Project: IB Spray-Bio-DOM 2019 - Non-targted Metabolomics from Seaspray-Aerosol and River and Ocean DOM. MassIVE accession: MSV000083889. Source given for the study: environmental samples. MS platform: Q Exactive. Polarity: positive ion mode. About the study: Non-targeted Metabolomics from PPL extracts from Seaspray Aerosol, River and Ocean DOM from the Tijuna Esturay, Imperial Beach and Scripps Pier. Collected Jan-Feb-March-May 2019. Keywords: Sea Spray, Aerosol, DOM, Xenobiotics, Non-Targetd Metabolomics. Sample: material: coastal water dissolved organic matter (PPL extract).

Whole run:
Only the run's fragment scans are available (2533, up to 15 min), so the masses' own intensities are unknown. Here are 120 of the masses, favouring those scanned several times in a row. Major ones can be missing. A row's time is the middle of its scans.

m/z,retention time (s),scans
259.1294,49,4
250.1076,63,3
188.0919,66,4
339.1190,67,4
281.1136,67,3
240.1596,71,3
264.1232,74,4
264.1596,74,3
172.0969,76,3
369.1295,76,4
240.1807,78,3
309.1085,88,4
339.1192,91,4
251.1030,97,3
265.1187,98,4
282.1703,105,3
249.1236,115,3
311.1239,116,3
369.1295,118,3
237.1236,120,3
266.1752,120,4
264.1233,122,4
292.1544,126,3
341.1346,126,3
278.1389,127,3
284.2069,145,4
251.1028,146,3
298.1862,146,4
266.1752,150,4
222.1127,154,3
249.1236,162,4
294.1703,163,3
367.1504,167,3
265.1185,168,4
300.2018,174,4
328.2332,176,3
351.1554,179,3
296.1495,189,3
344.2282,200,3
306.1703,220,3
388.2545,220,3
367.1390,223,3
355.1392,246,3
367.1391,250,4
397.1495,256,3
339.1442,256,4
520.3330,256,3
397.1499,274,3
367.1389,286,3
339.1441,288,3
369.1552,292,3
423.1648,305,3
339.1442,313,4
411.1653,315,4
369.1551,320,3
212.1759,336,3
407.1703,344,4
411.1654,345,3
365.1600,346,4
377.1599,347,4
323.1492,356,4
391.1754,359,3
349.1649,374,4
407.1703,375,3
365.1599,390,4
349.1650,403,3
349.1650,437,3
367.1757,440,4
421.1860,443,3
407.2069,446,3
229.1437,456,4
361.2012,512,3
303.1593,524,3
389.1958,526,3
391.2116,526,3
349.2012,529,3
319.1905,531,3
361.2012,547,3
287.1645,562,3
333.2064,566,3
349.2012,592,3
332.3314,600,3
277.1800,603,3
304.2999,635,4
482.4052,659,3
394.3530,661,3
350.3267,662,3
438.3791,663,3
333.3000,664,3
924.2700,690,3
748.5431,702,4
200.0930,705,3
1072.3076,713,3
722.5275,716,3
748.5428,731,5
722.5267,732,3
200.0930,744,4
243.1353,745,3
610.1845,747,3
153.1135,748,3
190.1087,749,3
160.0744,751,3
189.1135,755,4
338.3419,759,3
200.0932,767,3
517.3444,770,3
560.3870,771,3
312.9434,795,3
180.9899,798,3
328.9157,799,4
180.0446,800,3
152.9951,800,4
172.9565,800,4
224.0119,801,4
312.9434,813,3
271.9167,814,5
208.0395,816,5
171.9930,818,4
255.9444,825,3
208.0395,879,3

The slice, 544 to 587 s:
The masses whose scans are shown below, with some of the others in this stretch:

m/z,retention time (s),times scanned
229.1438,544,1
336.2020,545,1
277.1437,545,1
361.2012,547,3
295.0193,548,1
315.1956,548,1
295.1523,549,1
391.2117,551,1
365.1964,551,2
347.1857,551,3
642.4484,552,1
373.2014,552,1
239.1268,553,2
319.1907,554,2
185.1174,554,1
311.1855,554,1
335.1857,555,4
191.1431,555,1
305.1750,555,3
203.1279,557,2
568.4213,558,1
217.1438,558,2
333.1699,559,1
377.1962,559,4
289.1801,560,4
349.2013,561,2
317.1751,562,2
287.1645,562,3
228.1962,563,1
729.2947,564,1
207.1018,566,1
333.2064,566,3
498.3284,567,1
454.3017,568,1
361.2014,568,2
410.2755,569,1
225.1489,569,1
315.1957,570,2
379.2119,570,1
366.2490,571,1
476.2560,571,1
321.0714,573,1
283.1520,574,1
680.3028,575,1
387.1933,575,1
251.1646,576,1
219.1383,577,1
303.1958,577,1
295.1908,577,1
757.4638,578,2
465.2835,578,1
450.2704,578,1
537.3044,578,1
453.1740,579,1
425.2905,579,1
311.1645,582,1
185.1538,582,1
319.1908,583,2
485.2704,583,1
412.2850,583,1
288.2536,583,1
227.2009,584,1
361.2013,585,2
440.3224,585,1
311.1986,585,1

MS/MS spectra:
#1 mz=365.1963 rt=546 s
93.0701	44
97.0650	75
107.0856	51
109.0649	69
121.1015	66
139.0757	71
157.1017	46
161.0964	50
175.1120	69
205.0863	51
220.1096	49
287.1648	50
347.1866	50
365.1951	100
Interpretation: C20H29O6+; most likely C20H28O6 as [M+H]+. No structure assigned.
Peak assignments: 93.0701 = C7H9+ | 97.0650 = C6H9O+ | 107.0856 = C8H11+ | 109.0649 = C7H9O+ | 121.1015 = C9H13+ | 139.0757 = C8H11O2+ | 157.1017 = C12H13+ | 161.0964 = C11H13O+ | 175.1120 = C12H15O+ | 205.0863 = C12H13O3+ | 220.1096 = C13H16O3+• | 287.1648 = C18H23O3+ | 347.1866 = C20H27O5+ | 365.1951 = C20H29O6+ precursor

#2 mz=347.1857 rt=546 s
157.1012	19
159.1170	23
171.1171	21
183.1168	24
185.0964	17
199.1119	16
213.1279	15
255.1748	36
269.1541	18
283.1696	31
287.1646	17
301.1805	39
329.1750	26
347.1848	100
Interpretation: Composition C20H27O5+; not identified further.
Peak assignments: 157.1012 = C12H13+ | 159.1170 = C12H15+ | 171.1171 = C13H15+ | 183.1168 = C14H15+ | 185.0964 = C13H13O+ | 199.1119 = C14H15O+ | 213.1279 = C15H17O+ | 255.1748 = C18H23O+ | 269.1541 = C18H21O2+ | 283.1696 = C19H23O2+ | 287.1646 = C18H23O3+ | 301.1805 = C19H25O3+ | 329.1750 = C20H25O4+ | 347.1848 = C20H27O5+ precursor

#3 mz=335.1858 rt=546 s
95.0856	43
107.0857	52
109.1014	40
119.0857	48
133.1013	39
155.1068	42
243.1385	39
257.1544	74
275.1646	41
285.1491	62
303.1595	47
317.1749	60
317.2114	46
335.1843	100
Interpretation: Composition C19H27O5+; not identified further.
Peak assignments: 95.0856 = C7H11+ | 107.0857 = C8H11+ | 109.1014 = C8H13+ | 119.0857 = C9H11+ | 133.1013 = C10H13+ | 155.1068 = C9H15O2+ | 243.1385 = C16H19O2+ | 257.1544 = C17H21O2+ | 275.1646 = C17H23O3+ | 285.1491 = C18H21O3+ | 303.1595 = C18H23O4+ | 317.1749 = C19H25O4+ | 335.1843 = C19H27O5+ precursor

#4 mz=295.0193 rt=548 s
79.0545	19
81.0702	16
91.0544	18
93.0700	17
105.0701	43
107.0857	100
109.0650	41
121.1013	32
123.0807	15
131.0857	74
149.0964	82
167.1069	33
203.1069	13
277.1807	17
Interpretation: Small ions: 93.0700 C7H9+, 91.0544 C7H7+, 81.0702 C6H9+, 79.0545 C6H7+. Possible markers: 91.0544 (benzyl or tropylium). Formula: undetermined. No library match.

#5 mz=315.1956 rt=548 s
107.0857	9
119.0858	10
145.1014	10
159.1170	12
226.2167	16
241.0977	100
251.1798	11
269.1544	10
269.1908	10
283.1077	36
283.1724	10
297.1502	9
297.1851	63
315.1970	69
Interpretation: Composition C20H27O3+; not identified further.

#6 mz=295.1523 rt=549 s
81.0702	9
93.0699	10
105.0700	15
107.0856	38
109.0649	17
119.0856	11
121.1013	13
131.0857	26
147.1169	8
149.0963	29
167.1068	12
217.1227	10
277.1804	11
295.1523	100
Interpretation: C14H24NaO5+; most likely C14H24O5 as [M+Na]+. No structure assigned. Another ion of the same compound would help confirm this.
Peak assignments: 81.0702 = C6H9+ | 93.0699 = C7H9+ | 105.0700 = C8H9+ | 107.0856 = C8H11+ | 109.0649 = C7H9O+ | 119.0856 = C9H11+ | 121.1013 = C9H13+ | 131.0857 = C10H11+ | 147.1169 = C11H15+ | 149.0963 = C10H13O+ | 167.1068 = C10H15O2+ | 217.1227 = C14H17O2+ | 295.1523 = C14H24NaO5+ precursor

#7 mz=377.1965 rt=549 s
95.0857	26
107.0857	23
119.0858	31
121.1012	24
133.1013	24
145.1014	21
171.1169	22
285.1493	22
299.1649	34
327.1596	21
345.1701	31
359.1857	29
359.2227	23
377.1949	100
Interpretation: C21H29O6+; most likely C21H28O6 as [M+H]+. No structure assigned. Likely class: Prenol lipids.
Peak assignments: 95.0857 = C7H11+ | 107.0857 = C8H11+ | 119.0858 = C9H11+ | 121.1012 = C9H13+ | 133.1013 = C10H13+ | 145.1014 = C11H13+ | 171.1169 = C13H15+ | 285.1493 = C18H21O3+ | 299.1649 = C19H23O3+ | 327.1596 = C20H23O4+ | 345.1701 = C20H25O5+ | 359.1857 = C21H27O5+ | 377.1949 = C21H29O6+ precursor

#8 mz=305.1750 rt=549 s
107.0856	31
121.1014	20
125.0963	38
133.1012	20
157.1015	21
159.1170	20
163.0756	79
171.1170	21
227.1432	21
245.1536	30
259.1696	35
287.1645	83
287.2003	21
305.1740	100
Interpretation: Composition C18H25O4+; not identified further.
Peak assignments: 107.0856 = C8H11+ | 121.1014 = C9H13+ | 125.0963 = C8H13O+ | 133.1012 = C10H13+ | 157.1015 = C12H13+ | 159.1170 = C12H15+ | 163.0756 = C10H11O2+ | 171.1170 = C13H15+ | 227.1432 = C16H19O+ | 245.1536 = C16H21O2+ | 259.1696 = C17H23O2+ | 287.1645 = C18H23O3+ | 305.1740 = C18H25O4+ precursor

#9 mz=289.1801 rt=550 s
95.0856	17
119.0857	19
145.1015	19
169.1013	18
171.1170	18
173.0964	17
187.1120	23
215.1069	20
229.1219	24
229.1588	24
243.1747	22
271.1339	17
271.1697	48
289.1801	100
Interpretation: Composition C18H25O3+; not identified further.
Peak assignments: 95.0856 = C7H11+ | 119.0857 = C9H11+ | 145.1015 = C11H13+ | 169.1013 = C13H13+ | 171.1170 = C13H15+ | 173.0964 = C12H13O+ | 187.1120 = C13H15O+ | 215.1069 = C14H15O2+ | 229.1219 = C15H17O2+ | 229.1588 = C16H21O+ | 243.1747 = C17H23O+ | 271.1697 = C18H23O2+ | 289.1801 = C18H25O3+ precursor

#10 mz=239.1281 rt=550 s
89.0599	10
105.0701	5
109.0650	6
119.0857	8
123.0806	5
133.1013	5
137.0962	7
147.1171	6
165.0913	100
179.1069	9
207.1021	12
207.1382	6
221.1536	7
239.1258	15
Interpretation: C13H19O4+; most likely C13H18O4 as [M+H]+. No structure assigned.
Peak assignments: 89.0599 = C4H9O2+ | 105.0701 = C8H9+ | 109.0650 = C7H9O+ | 119.0857 = C9H11+ | 123.0806 = C8H11O+ | 133.1013 = C10H13+ | 137.0962 = C9H13O+ | 147.1171 = C11H15+ | 165.0913 = C10H13O2+ | 179.1069 = C11H15O2+ | 207.1021 = C12H15O3+ | 239.1258 = C13H19O4+ precursor

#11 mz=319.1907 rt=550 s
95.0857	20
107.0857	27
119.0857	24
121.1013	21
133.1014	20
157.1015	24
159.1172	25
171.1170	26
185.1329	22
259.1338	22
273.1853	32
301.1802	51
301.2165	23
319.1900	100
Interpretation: Composition C19H27O4+; not identified further.
Peak assignments: 95.0857 = C7H11+ | 107.0857 = C8H11+ | 119.0857 = C9H11+ | 121.1013 = C9H13+ | 133.1014 = C10H13+ | 157.1015 = C12H13+ | 159.1172 = C12H15+ | 171.1170 = C13H15+ | 185.1329 = C14H17+ | 259.1338 = C16H19O3+ | 273.1853 = C18H25O2+ | 301.1802 = C19H25O3+ | 319.1900 = C19H27O4+ precursor

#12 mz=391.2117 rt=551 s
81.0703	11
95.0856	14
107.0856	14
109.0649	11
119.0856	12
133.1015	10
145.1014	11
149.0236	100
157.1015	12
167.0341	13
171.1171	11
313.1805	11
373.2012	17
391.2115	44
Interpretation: Composition C22H31O6+; not identified further.
Peak assignments: 81.0703 = C6H9+ | 95.0856 = C7H11+ | 107.0856 = C8H11+ | 109.0649 = C7H9O+ | 119.0856 = C9H11+ | 133.1015 = C10H13+ | 145.1014 = C11H13+ | 149.0236 = C8H5O3+ | 157.1015 = C12H13+ | 167.0341 = C8H7O4+ | 171.1171 = C13H15+ | 313.1805 = C20H25O3+ | 373.2012 = C22H29O5+ | 391.2115 = C22H31O6+ precursor

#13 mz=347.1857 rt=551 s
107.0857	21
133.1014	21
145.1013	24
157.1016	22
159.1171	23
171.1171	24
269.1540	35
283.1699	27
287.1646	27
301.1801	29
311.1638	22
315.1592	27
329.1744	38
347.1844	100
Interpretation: Composition C20H27O5+; not identified further.
Peak assignments: 107.0857 = C8H11+ | 133.1014 = C10H13+ | 145.1013 = C11H13+ | 157.1016 = C12H13+ | 159.1171 = C12H15+ | 171.1171 = C13H15+ | 269.1540 = C18H21O2+ | 283.1699 = C19H23O2+ | 287.1646 = C18H23O3+ | 301.1801 = C19H25O3+ | 311.1638 = C20H23O3+ | 315.1592 = C19H23O4+ | 329.1744 = C20H25O4+ | 347.1844 = C20H27O5+ precursor

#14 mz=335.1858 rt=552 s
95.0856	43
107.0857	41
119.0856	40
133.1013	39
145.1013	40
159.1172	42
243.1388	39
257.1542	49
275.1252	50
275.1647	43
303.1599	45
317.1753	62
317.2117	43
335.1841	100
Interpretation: Composition C19H27O5+; not identified further.
Peak assignments: 95.0856 = C7H11+ | 107.0857 = C8H11+ | 119.0856 = C9H11+ | 133.1013 = C10H13+ | 145.1013 = C11H13+ | 159.1172 = C12H15+ | 243.1388 = C16H19O2+ | 257.1542 = C17H21O2+ | 275.1647 = C17H23O3+ | 303.1599 = C18H23O4+ | 317.1753 = C19H25O4+ | 335.1841 = C19H27O5+ precursor

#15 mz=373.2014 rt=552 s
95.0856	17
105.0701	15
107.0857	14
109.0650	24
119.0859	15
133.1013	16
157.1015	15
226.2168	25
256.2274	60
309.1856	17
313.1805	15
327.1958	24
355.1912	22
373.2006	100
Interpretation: Composition C22H29O5+; not identified further.
Peak assignments: 95.0856 = C7H11+ | 105.0701 = C8H9+ | 107.0857 = C8H11+ | 109.0650 = C7H9O+ | 119.0859 = C9H11+ | 133.1013 = C10H13+ | 157.1015 = C12H13+ | 309.1856 = C21H25O2+ | 313.1805 = C20H25O3+ | 327.1958 = C21H27O3+ | 355.1912 = C22H27O4+ | 373.2006 = C22H29O5+ precursor

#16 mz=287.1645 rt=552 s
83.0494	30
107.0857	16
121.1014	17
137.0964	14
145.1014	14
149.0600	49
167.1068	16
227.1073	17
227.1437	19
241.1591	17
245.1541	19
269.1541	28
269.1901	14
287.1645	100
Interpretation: Composition C18H23O3+; not identified further.
Peak assignments: 83.0494 = C5H7O+ | 107.0857 = C8H11+ | 121.1014 = C9H13+ | 137.0964 = C9H13O+ | 145.1014 = C11H13+ | 149.0600 = C9H9O2+ | 167.1068 = C10H15O2+ | 227.1073 = C15H15O2+ | 227.1437 = C16H19O+ | 241.1591 = C17H21O+ | 245.1541 = C16H21O2+ | 269.1541 = C18H21O2+ | 287.1645 = C18H23O3+ precursor

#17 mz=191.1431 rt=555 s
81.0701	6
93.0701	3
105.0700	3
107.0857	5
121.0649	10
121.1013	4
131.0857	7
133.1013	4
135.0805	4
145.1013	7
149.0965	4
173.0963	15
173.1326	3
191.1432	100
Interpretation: Composition C13H19O+; not identified further.
Peak assignments: 81.0701 = C6H9+ | 93.0701 = C7H9+ | 105.0700 = C8H9+ | 107.0857 = C8H11+ | 121.0649 = C8H9O+ | 121.1013 = C9H13+ | 131.0857 = C10H11+ | 133.1013 = C10H13+ | 135.0805 = C9H11O+ | 145.1013 = C11H13+ | 149.0965 = C10H13O+ | 173.1326 = C13H17+ | 191.1432 = C13H19O+ precursor

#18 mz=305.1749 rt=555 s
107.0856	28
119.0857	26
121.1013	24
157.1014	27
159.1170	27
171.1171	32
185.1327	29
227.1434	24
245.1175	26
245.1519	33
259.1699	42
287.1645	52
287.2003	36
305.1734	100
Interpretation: Composition C18H25O4+; not identified further.
Peak assignments: 107.0856 = C8H11+ | 119.0857 = C9H11+ | 121.1013 = C9H13+ | 157.1014 = C12H13+ | 159.1170 = C12H15+ | 171.1171 = C13H15+ | 185.1327 = C14H17+ | 227.1434 = C16H19O+ | 245.1175 = C15H17O3+ | 259.1699 = C17H23O2+ | 287.1645 = C18H23O3+ | 305.1734 = C18H25O4+ precursor

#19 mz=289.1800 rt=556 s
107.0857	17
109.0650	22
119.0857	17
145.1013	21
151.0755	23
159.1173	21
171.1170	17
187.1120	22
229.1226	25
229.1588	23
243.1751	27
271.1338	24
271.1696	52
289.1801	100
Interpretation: Composition C18H25O3+; not identified further. May be an in-source fragment.
Peak assignments: 107.0857 = C8H11+ | 109.0650 = C7H9O+ | 119.0857 = C9H11+ | 145.1013 = C11H13+ | 151.0755 = C9H11O2+ | 159.1173 = C12H15+ | 171.1170 = C13H15+ | 187.1120 = C13H15O+ | 229.1226 = C15H17O2+ | 229.1588 = C16H21O+ | 243.1751 = C17H23O+ | 271.1696 = C18H23O2+ | 289.1801 = C18H25O3+ precursor

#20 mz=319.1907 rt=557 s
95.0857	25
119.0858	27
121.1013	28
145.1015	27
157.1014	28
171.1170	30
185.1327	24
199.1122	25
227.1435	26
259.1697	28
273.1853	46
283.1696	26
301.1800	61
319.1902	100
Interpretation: Composition C19H27O4+; not identified further.
Peak assignments: 95.0857 = C7H11+ | 119.0858 = C9H11+ | 121.1013 = C9H13+ | 145.1015 = C11H13+ | 157.1014 = C12H13+ | 171.1170 = C13H15+ | 185.1327 = C14H17+ | 199.1122 = C14H15O+ | 227.1435 = C16H19O+ | 259.1697 = C17H23O2+ | 273.1853 = C18H25O2+ | 283.1696 = C19H23O2+ | 301.1800 = C19H25O3+ | 319.1902 = C19H27O4+ precursor

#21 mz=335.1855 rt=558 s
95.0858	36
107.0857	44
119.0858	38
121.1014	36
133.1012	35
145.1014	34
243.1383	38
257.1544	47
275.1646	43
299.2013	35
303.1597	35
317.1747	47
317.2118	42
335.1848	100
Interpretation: Composition C19H27O5+; not identified further.
Peak assignments: 95.0858 = C7H11+ | 107.0857 = C8H11+ | 119.0858 = C9H11+ | 121.1014 = C9H13+ | 133.1012 = C10H13+ | 145.1014 = C11H13+ | 243.1383 = C16H19O2+ | 257.1544 = C17H21O2+ | 275.1646 = C17H23O3+ | 303.1597 = C18H23O4+ | 317.1747 = C19H25O4+ | 335.1848 = C19H27O5+ precursor

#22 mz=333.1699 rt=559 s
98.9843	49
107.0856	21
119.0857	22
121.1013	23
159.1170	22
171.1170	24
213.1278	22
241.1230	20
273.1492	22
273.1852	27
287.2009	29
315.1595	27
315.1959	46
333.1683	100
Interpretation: Composition C19H25O5+; not identified further. This scan alone may not settle the call.
Chance of each structure for C19H24O5 [M+H]+: CCOc1ccc(C2C(C(C)=O)C(=O)CC(C)(O)C2C(C)=O)cc1 (0.12) | not listed (0.88)
Peak assignments: 107.0856 = C8H11+ | 119.0857 = C9H11+ | 121.1013 = C9H13+ | 159.1170 = C12H15+ | 171.1170 = C13H15+ | 213.1278 = C15H17O+ | 241.1230 = C16H17O2+ | 273.1492 = C17H21O3+ | 315.1595 = C19H23O4+ | 333.1683 = C19H25O5+ precursor

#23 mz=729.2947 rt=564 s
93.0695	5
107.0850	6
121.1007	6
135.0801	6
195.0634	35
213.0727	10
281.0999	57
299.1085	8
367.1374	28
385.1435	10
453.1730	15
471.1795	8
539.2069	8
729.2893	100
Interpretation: Small ions: 135.0801 C9H11O+, 121.1007 C9H13+, 93.0695 C7H9+. Formula: undetermined. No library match.

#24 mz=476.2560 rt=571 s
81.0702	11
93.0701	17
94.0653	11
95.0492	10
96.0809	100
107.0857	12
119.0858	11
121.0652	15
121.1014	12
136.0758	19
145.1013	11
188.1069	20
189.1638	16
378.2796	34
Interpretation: Losses from the precursor: H3PO4 to 378.2796. Small ions: 145.1013 C11H13+, 136.0758 C8H10NO+, 121.1014 C9H13+, 121.0652 C8H9O+, 119.0858 C9H11+, 107.0857 C8H11+, 96.0809 C6H10N+, 95.0492 C6H7O+, 94.0653 C6H8N+, 93.0701 C7H9+, 81.0702 C6H9+. Possible markers: 136.0758 (tyrosine immonium). Ranked ion formulas (unconfirmed): C26H39NO5P+ 0.33. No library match.

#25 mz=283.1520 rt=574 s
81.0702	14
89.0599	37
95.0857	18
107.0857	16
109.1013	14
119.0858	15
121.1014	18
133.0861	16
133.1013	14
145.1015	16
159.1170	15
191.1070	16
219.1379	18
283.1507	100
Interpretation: Best ion formula, uncertain: C13H24NaO5+. Another ion of the same compound would help confirm this.
Peak assignments: 81.0702 = C6H9+ | 89.0599 = C4H9O2+ | 95.0857 = C7H11+ | 107.0857 = C8H11+ | 109.1013 = C8H13+ | 119.0858 = C9H11+ | 121.1014 = C9H13+ | 133.0861 = C6H13O3+ | 133.1013 = C10H13+ | 145.1015 = C11H13+ | 159.1170 = C12H15+ | 191.1070 = C12H15O2+ | 283.1507 = C13H24NaO5+ precursor

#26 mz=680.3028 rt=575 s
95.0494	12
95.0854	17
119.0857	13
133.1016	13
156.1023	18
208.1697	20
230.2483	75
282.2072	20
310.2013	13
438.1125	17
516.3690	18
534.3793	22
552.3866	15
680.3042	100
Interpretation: Small ions: 156.1023 C8H14NO2+, 133.1016 C10H13+, 119.0857 C9H11+, 95.0854 C7H11+, 95.0494 C6H7O+. Formula: undetermined. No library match.

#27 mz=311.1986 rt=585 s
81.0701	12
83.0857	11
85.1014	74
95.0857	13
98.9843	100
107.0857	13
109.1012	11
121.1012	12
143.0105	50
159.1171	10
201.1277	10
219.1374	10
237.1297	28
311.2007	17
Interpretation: C14H32O5P+; most likely C14H31O5P as [M+H]+. No structure assigned.
Peak assignments: 81.0701 = C6H9+ | 83.0857 = C6H11+ | 85.1014 = C6H13+ | 95.0857 = C7H11+ | 98.9843 = H4O4P+ | 107.0857 = C8H11+ | 109.1012 = C8H13+ | 121.1012 = C9H13+ | 143.0105 = C2H8O5P+ | 159.1171 = C12H15+ | 311.2007 = C14H32O5P+ precursor

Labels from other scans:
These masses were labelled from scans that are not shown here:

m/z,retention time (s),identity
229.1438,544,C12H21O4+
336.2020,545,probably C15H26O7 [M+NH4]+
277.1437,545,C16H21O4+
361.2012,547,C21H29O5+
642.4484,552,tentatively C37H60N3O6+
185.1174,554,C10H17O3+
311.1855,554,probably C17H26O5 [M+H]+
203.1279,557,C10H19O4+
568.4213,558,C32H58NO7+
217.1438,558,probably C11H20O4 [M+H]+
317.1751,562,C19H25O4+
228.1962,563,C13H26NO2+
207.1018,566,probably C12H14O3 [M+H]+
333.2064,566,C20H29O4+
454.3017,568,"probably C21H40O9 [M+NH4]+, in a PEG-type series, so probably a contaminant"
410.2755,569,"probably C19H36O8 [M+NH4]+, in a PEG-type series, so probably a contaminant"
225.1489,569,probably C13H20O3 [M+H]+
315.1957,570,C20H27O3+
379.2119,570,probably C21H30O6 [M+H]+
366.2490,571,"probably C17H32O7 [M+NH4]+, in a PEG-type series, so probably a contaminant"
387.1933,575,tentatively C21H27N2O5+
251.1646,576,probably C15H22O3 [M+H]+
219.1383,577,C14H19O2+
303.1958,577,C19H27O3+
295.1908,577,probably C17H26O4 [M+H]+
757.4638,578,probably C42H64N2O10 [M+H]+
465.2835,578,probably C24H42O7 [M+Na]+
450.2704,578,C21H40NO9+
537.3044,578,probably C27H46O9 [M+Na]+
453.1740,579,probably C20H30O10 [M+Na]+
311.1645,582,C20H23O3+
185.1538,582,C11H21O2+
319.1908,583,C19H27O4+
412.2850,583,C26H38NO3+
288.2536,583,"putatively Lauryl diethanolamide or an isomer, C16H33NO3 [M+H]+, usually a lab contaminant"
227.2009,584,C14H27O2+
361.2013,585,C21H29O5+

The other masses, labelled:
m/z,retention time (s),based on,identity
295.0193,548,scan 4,not assigned
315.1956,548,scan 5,probably C20H27O3+
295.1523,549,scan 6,probably C14H24O5 [M+Na]+
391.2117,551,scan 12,C22H31O6+
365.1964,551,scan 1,probably C20H28O6 [M+H]+
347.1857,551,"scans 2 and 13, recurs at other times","C20H27O5+ (perhaps background, or a peak's tail)"
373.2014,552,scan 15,C22H29O5+
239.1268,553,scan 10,probably C13H18O4 [M+H]+
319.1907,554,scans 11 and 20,C19H27O4+
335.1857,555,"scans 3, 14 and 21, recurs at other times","C19H27O5+ (perhaps background, or a peak's tail)"
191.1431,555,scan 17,C13H19O+
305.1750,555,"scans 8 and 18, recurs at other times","C18H25O4+ (perhaps background, or a peak's tail)"
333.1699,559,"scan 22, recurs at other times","probably C19H25O5+ (perhaps background, or a peak's tail)"
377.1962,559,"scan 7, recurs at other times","probably C21H28O6 [M+H]+ (perhaps background, or a peak's tail)"
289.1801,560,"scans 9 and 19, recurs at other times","C18H25O3+ (perhaps background, or a peak's tail)"
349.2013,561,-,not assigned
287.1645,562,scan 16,C18H23O3+
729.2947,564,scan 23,not assigned
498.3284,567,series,"probably a PEG-type polymer or detergent, one of a series 44.026 Da apart in neutral mass"
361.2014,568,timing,probably [M+H-H2O]+ of the molecule that gives 379.2119 (C21H30O6)
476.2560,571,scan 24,not assigned
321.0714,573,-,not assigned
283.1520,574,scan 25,tentatively C13H24NaO5+
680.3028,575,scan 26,not assigned
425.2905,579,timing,probably [M+H-H2O]+ of the molecule that gives 465.2835 (C24H42O7)
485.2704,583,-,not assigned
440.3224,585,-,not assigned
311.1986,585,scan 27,"probably C14H31O5P [M+H]+, in a PEG-type series, so probably a contaminant"

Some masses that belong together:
- At 570 s, 2 masses probably come from one molecule, C21H30O6: 379.2119 [M+H]+ and 361.2014 [M+H-H2O]+.
- At 578 s, 2 masses probably come from one molecule, C24H42O7: 465.2835 [M+Na]+ and 425.2905 [M+H-H2O]+.